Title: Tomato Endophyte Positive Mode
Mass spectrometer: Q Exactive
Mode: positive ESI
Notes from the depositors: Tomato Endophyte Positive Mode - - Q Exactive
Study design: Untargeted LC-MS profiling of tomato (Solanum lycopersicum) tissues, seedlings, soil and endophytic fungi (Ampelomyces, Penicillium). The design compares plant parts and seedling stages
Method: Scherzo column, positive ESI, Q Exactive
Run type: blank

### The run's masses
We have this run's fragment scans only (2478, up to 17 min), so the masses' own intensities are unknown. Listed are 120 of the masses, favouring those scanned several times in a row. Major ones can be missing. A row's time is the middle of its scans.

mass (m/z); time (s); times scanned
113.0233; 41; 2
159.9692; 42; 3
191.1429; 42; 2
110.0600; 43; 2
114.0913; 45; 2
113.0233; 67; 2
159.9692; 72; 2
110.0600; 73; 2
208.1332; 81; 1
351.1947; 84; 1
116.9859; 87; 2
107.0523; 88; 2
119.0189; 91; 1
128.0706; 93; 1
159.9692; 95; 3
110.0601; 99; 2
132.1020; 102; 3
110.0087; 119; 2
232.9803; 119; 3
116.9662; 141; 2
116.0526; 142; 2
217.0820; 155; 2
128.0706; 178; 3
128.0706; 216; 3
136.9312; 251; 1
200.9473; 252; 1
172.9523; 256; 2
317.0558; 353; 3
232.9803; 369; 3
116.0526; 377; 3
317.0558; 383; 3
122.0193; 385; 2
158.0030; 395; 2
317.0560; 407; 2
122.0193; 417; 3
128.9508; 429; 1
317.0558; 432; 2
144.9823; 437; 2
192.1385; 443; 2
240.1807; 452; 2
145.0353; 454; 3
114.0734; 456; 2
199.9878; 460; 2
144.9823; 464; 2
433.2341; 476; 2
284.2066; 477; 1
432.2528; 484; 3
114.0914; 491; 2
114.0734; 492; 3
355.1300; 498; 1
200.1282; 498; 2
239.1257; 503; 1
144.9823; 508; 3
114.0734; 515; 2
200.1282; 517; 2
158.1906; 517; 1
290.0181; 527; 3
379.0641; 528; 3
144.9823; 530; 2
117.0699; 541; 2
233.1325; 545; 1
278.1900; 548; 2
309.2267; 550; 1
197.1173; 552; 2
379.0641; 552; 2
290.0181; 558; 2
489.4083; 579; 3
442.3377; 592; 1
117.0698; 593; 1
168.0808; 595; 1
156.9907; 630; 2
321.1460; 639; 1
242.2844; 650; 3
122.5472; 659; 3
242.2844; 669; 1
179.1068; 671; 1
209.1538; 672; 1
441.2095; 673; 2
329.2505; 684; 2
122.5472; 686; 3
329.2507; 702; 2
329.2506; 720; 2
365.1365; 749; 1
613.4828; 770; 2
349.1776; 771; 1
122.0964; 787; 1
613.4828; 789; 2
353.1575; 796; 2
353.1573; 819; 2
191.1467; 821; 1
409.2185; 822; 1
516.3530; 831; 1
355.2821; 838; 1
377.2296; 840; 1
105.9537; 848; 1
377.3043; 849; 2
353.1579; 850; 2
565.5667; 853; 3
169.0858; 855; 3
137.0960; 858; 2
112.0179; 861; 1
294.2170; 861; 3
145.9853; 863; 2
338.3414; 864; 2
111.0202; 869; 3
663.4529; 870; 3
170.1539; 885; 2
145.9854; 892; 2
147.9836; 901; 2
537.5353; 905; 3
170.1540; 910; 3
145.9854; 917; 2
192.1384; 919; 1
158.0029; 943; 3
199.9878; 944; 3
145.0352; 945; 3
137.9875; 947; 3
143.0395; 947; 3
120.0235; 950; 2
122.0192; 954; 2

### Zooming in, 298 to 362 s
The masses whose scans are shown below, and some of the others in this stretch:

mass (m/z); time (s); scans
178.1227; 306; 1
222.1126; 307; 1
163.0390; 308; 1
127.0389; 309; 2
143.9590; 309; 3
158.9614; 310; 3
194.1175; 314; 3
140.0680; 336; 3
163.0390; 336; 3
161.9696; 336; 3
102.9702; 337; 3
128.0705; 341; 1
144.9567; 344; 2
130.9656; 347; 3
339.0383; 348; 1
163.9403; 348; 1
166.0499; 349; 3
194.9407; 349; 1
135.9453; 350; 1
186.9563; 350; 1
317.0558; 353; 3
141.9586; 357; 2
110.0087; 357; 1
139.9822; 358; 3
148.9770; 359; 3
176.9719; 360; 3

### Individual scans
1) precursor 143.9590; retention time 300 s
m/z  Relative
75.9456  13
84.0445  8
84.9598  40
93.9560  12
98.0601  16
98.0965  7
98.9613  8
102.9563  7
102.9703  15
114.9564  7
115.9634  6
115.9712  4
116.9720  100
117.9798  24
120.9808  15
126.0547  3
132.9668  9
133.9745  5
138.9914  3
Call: Reads as inorganic or metal-containing ion. Estimated probability 0.80.

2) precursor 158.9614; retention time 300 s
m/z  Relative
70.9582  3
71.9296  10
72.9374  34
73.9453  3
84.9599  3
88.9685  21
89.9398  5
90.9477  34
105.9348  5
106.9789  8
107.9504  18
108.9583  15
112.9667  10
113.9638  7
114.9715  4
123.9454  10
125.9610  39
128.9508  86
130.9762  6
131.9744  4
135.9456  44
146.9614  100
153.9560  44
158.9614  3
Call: Reads as salt cluster ion. Estimated probability 0.80.

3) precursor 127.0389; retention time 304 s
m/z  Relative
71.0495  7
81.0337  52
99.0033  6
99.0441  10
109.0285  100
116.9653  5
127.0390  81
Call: Ion formula C6H7O3+; adduct and structure open. Estimated probability 1.00.
Annotated peaks: 71.0495 C4H7O+ (C2O2 lost) | 81.0337 C5H5O+ (CH2O2 lost) | 99.0441 C5H7O2+ (CO lost) | 109.0285 C6H5O2+ (H2O lost) | 127.0390 C6H7O3+ (precursor)

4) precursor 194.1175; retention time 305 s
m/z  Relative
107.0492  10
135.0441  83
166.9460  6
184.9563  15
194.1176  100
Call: Ion formula C11H16NO2+; adduct and structure open. Estimated probability 0.99.
Annotated peaks: 107.0492 C7H7O+ (C4H9NO lost) | 135.0441 C8H7O2+ (C3H9N lost) | 194.1176 C11H16NO2+ (precursor)

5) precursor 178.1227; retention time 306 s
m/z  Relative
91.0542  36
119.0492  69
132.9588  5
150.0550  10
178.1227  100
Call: Ion formula C11H16NO+; adduct and structure open. Estimated probability 1.00.
Ranked candidates for C11H16NO [M]+: [(E)-2-(4-hydroxyphenyl)ethenyl]-trimethylazanium, C[N+](C)(C)C=Cc1ccc(O)cc1: 12% | trimethyl(phenacyl)azanium, C[N+](C)(C)CC(=O)c1ccccc1: 10% | trimethyl-(4-methylbenzoyl)azanium, Cc1ccc(C(=O)[N+](C)(C)C)cc1: 6% | (2-formylphenyl)methyl-trimethylazanium, C[N+](C)(C)Cc1ccccc1C=O: 5% | something else: 67%
Annotated peaks: 91.0542 C7H7+ (C4H9NO lost) | 119.0492 C8H7O+ (C3H9N lost) | 178.1227 C11H16NO+ (precursor)

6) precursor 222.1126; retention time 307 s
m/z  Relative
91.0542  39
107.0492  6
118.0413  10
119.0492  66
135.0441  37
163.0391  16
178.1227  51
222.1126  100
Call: Ion formula C12H16NO3+; adduct and structure open. Estimated probability 1.00.
Annotated peaks: 91.0542 C7H7+ | 107.0492 C7H7O+ | 118.0413 C8H6O+• | 119.0492 C8H7O+ | 135.0441 C8H7O2+ (C4H9NO lost) | 163.0391 C9H7O3+ (C3H9N lost) | 178.1227 C11H16NO+ (CO2 lost) | 222.1126 C12H16NO3+ (precursor)

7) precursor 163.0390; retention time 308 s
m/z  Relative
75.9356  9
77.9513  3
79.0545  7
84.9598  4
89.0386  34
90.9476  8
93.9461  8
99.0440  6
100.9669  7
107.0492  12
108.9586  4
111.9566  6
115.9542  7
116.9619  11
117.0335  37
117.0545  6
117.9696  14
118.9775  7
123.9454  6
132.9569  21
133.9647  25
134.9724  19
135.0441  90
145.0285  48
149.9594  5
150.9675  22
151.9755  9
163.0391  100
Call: Ion formula C9H7O3+; adduct and structure open. Estimated probability 1.00.
Ranked candidates: Caffeic acid, O=C(O)C=Cc1ccc(O)c(O)c1 as [M+H-H2O]+: 12% | 2-hydroxycyclohepta[b]furan-8-one, O=c1ccccc2cc(O)oc12 as [M+H]+: 11% | 5,6-dihydroxyinden-1-one, O=C1C=Cc2cc(O)c(O)cc21 as [M+H]+: 7% | something else: 70%
Annotated peaks: 79.0545 C6H7+ (C3O3 lost) | 89.0386 C7H5+ (C2H2O3 lost) | 107.0492 C7H7O+ (C2O2 lost) | 117.0335 C8H5O+ (CH2O2 lost) | 135.0441 C8H7O2+ (CO lost) | 145.0285 C9H5O2+ (H2O lost) | 163.0391 C9H7O3+ (precursor)

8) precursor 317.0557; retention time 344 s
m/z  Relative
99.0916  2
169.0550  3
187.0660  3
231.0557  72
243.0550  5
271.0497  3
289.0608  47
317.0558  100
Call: Mass differences fit CO to 289.0608, C3H2O3 to 231.0557.

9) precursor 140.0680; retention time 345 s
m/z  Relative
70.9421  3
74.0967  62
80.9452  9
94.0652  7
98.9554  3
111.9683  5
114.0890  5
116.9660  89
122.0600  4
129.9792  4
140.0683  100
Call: Reads as inorganic or metal-containing ion. This scan alone may not settle the call. Estimated probability 0.72.

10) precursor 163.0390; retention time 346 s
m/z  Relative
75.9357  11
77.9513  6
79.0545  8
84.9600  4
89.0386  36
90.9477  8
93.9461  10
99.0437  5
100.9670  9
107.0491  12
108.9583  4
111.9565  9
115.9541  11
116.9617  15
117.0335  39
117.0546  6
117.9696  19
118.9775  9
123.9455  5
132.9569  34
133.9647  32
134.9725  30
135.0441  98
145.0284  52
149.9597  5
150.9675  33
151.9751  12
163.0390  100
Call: Ion C9H7O3+, likely [M+H]+ of C9H6O3; structure open. Estimated probability 0.71.
Annotated peaks: 79.0545 C6H7+ (C3O3 lost) | 89.0386 C7H5+ (C2H2O3 lost) | 107.0491 C7H7O+ (C2O2 lost) | 117.0335 C8H5O+ (CH2O2 lost) | 135.0441 C8H7O2+ (CO lost) | 145.0284 C9H5O2+ (H2O lost) | 163.0390 C9H7O3+ (precursor)

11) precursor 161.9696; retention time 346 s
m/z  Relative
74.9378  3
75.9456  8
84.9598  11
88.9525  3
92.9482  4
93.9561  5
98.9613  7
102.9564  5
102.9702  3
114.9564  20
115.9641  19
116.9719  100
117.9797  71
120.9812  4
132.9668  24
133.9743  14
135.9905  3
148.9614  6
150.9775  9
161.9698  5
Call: Reads as inorganic or metal-containing ion. Estimated probability 0.80.

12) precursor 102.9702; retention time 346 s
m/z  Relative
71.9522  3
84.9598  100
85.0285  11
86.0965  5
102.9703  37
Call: Reads as inorganic or metal-containing ion. Estimated probability 0.65.

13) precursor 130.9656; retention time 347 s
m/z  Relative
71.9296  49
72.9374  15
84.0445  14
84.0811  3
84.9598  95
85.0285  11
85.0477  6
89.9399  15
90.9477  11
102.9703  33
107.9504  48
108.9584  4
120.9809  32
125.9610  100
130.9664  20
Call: Reads as inorganic or metal-containing ion. Estimated probability 0.80.

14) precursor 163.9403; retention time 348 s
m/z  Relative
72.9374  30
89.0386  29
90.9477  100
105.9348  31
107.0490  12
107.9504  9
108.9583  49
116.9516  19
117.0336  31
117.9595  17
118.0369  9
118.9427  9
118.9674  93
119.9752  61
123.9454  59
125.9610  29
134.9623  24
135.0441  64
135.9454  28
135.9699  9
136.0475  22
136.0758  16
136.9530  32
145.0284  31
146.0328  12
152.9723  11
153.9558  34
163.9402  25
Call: Reads as inorganic or metal-containing ion. Estimated probability 0.80.

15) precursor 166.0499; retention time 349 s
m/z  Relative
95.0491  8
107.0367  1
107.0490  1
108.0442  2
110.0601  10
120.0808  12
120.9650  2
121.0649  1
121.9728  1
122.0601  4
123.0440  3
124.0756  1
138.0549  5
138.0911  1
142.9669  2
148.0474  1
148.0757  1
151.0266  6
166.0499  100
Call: Ion C8H8NO3+, likely [M+H]+ of C8H7NO3; structure open. Estimated probability 0.88.
Ranked candidates for C8H7NO3 [M+H]+: Coixol, COc1ccc2nc(O)oc2c1: 46% | 5-methoxy-3H-1,3-benzoxazol-2-one, COc1ccc2oc(=O)[nH]c2c1: 11% | something else: 43%
Annotated peaks: 95.0491 C6H7O+ (C2HNO2 lost) | 107.0490 C7H7O+ (CHNO2 lost) | 108.0442 C6H6NO+ (C2H2O2 lost) | 110.0601 C6H8NO+ (C2O2 lost) | 122.0601 C7H8NO+ (CO2 lost) | 123.0440 C7H7O2+ (HNCO lost) | 138.0549 C7H8NO2+ (CO lost) | 151.0266 C7H5NO3+• | 166.0499 C8H8NO3+ (precursor)

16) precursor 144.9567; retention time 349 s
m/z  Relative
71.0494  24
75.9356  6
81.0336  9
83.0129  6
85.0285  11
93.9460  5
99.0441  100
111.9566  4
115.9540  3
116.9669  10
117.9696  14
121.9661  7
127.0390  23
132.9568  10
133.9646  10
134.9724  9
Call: No confident match or formula.

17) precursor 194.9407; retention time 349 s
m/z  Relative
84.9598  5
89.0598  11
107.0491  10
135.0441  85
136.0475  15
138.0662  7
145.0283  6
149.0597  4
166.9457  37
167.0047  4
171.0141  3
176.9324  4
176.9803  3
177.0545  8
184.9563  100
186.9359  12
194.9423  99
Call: Mass differences fit CO to 166.9457.

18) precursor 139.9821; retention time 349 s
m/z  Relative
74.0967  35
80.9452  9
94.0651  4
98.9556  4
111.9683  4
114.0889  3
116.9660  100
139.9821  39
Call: Reads as inorganic or metal-containing ion. This scan alone may not settle the call. Estimated probability 0.78.

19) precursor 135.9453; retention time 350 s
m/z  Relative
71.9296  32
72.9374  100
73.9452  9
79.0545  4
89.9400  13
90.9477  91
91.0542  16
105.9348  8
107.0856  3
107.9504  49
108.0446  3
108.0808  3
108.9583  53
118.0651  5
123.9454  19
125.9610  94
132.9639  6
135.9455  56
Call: Reads as inorganic or metal-containing ion. Estimated probability 0.80.

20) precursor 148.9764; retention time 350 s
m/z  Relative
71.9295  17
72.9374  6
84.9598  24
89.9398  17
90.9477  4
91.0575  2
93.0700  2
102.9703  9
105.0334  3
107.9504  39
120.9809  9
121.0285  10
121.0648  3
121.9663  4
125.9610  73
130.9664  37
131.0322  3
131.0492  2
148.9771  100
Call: Likely iron adduct ion: FeC2H7NO3+. Estimated probability 0.97.

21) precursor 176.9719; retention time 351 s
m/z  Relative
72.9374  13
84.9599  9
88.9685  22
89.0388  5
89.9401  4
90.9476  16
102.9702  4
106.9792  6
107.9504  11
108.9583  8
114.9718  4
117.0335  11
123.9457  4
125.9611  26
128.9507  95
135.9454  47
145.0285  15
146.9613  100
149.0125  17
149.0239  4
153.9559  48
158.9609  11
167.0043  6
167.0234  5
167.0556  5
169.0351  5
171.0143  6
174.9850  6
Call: Reads as inorganic or metal-containing ion. Estimated probability 0.80.

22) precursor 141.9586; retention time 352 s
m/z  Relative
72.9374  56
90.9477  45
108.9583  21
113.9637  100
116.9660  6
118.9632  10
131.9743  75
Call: Reads as inorganic or metal-containing ion. Estimated probability 0.80.

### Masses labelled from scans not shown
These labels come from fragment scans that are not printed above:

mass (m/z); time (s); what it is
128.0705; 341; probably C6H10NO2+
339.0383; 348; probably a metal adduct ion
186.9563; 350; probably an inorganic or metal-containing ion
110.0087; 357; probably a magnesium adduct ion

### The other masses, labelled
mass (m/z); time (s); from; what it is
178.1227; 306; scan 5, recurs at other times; C11H16NO+ (perhaps background, or a peak's tail)
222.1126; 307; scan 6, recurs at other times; C12H16NO3+ (perhaps background, or a peak's tail)
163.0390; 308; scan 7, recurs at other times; C9H7O3+ (perhaps background, or a peak's tail)
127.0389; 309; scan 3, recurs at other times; C6H7O3+ (perhaps background, or a peak's tail)
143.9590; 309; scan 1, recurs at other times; probably an inorganic or metal-containing ion (perhaps background, or a peak's tail)
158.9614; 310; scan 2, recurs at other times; probably a salt cluster ion (perhaps background, or a peak's tail)
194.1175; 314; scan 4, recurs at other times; C11H16NO2+ (perhaps background, or a peak's tail)
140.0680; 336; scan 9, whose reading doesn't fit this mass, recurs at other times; unassigned (perhaps background, or a peak's tail)
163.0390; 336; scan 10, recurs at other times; probably C9H6O3 [M+H]+ (perhaps background, or a peak's tail)
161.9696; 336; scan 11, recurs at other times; probably an inorganic or metal-containing ion (perhaps background, or a peak's tail)
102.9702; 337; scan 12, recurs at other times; probably an inorganic or metal-containing ion (perhaps background, or a peak's tail)
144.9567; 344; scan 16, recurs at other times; unassigned (perhaps background, or a peak's tail)
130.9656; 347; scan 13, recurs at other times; probably an inorganic or metal-containing ion (perhaps background, or a peak's tail)
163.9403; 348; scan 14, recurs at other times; probably an inorganic or metal-containing ion (perhaps background, or a peak's tail)
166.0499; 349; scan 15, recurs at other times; probably C8H7NO3 [M+H]+ (perhaps background, or a peak's tail)
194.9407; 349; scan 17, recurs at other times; unassigned (perhaps background, or a peak's tail)
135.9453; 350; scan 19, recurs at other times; probably an inorganic or metal-containing ion (perhaps background, or a peak's tail)
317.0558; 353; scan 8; unassigned
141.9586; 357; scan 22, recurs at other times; probably an inorganic or metal-containing ion (perhaps background, or a peak's tail)
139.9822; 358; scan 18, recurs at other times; probably an inorganic or metal-containing ion (perhaps background, or a peak's tail)
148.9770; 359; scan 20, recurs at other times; probably an iron adduct ion (perhaps background, or a peak's tail)
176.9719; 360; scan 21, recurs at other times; probably an inorganic or metal-containing ion (perhaps background, or a peak's tail)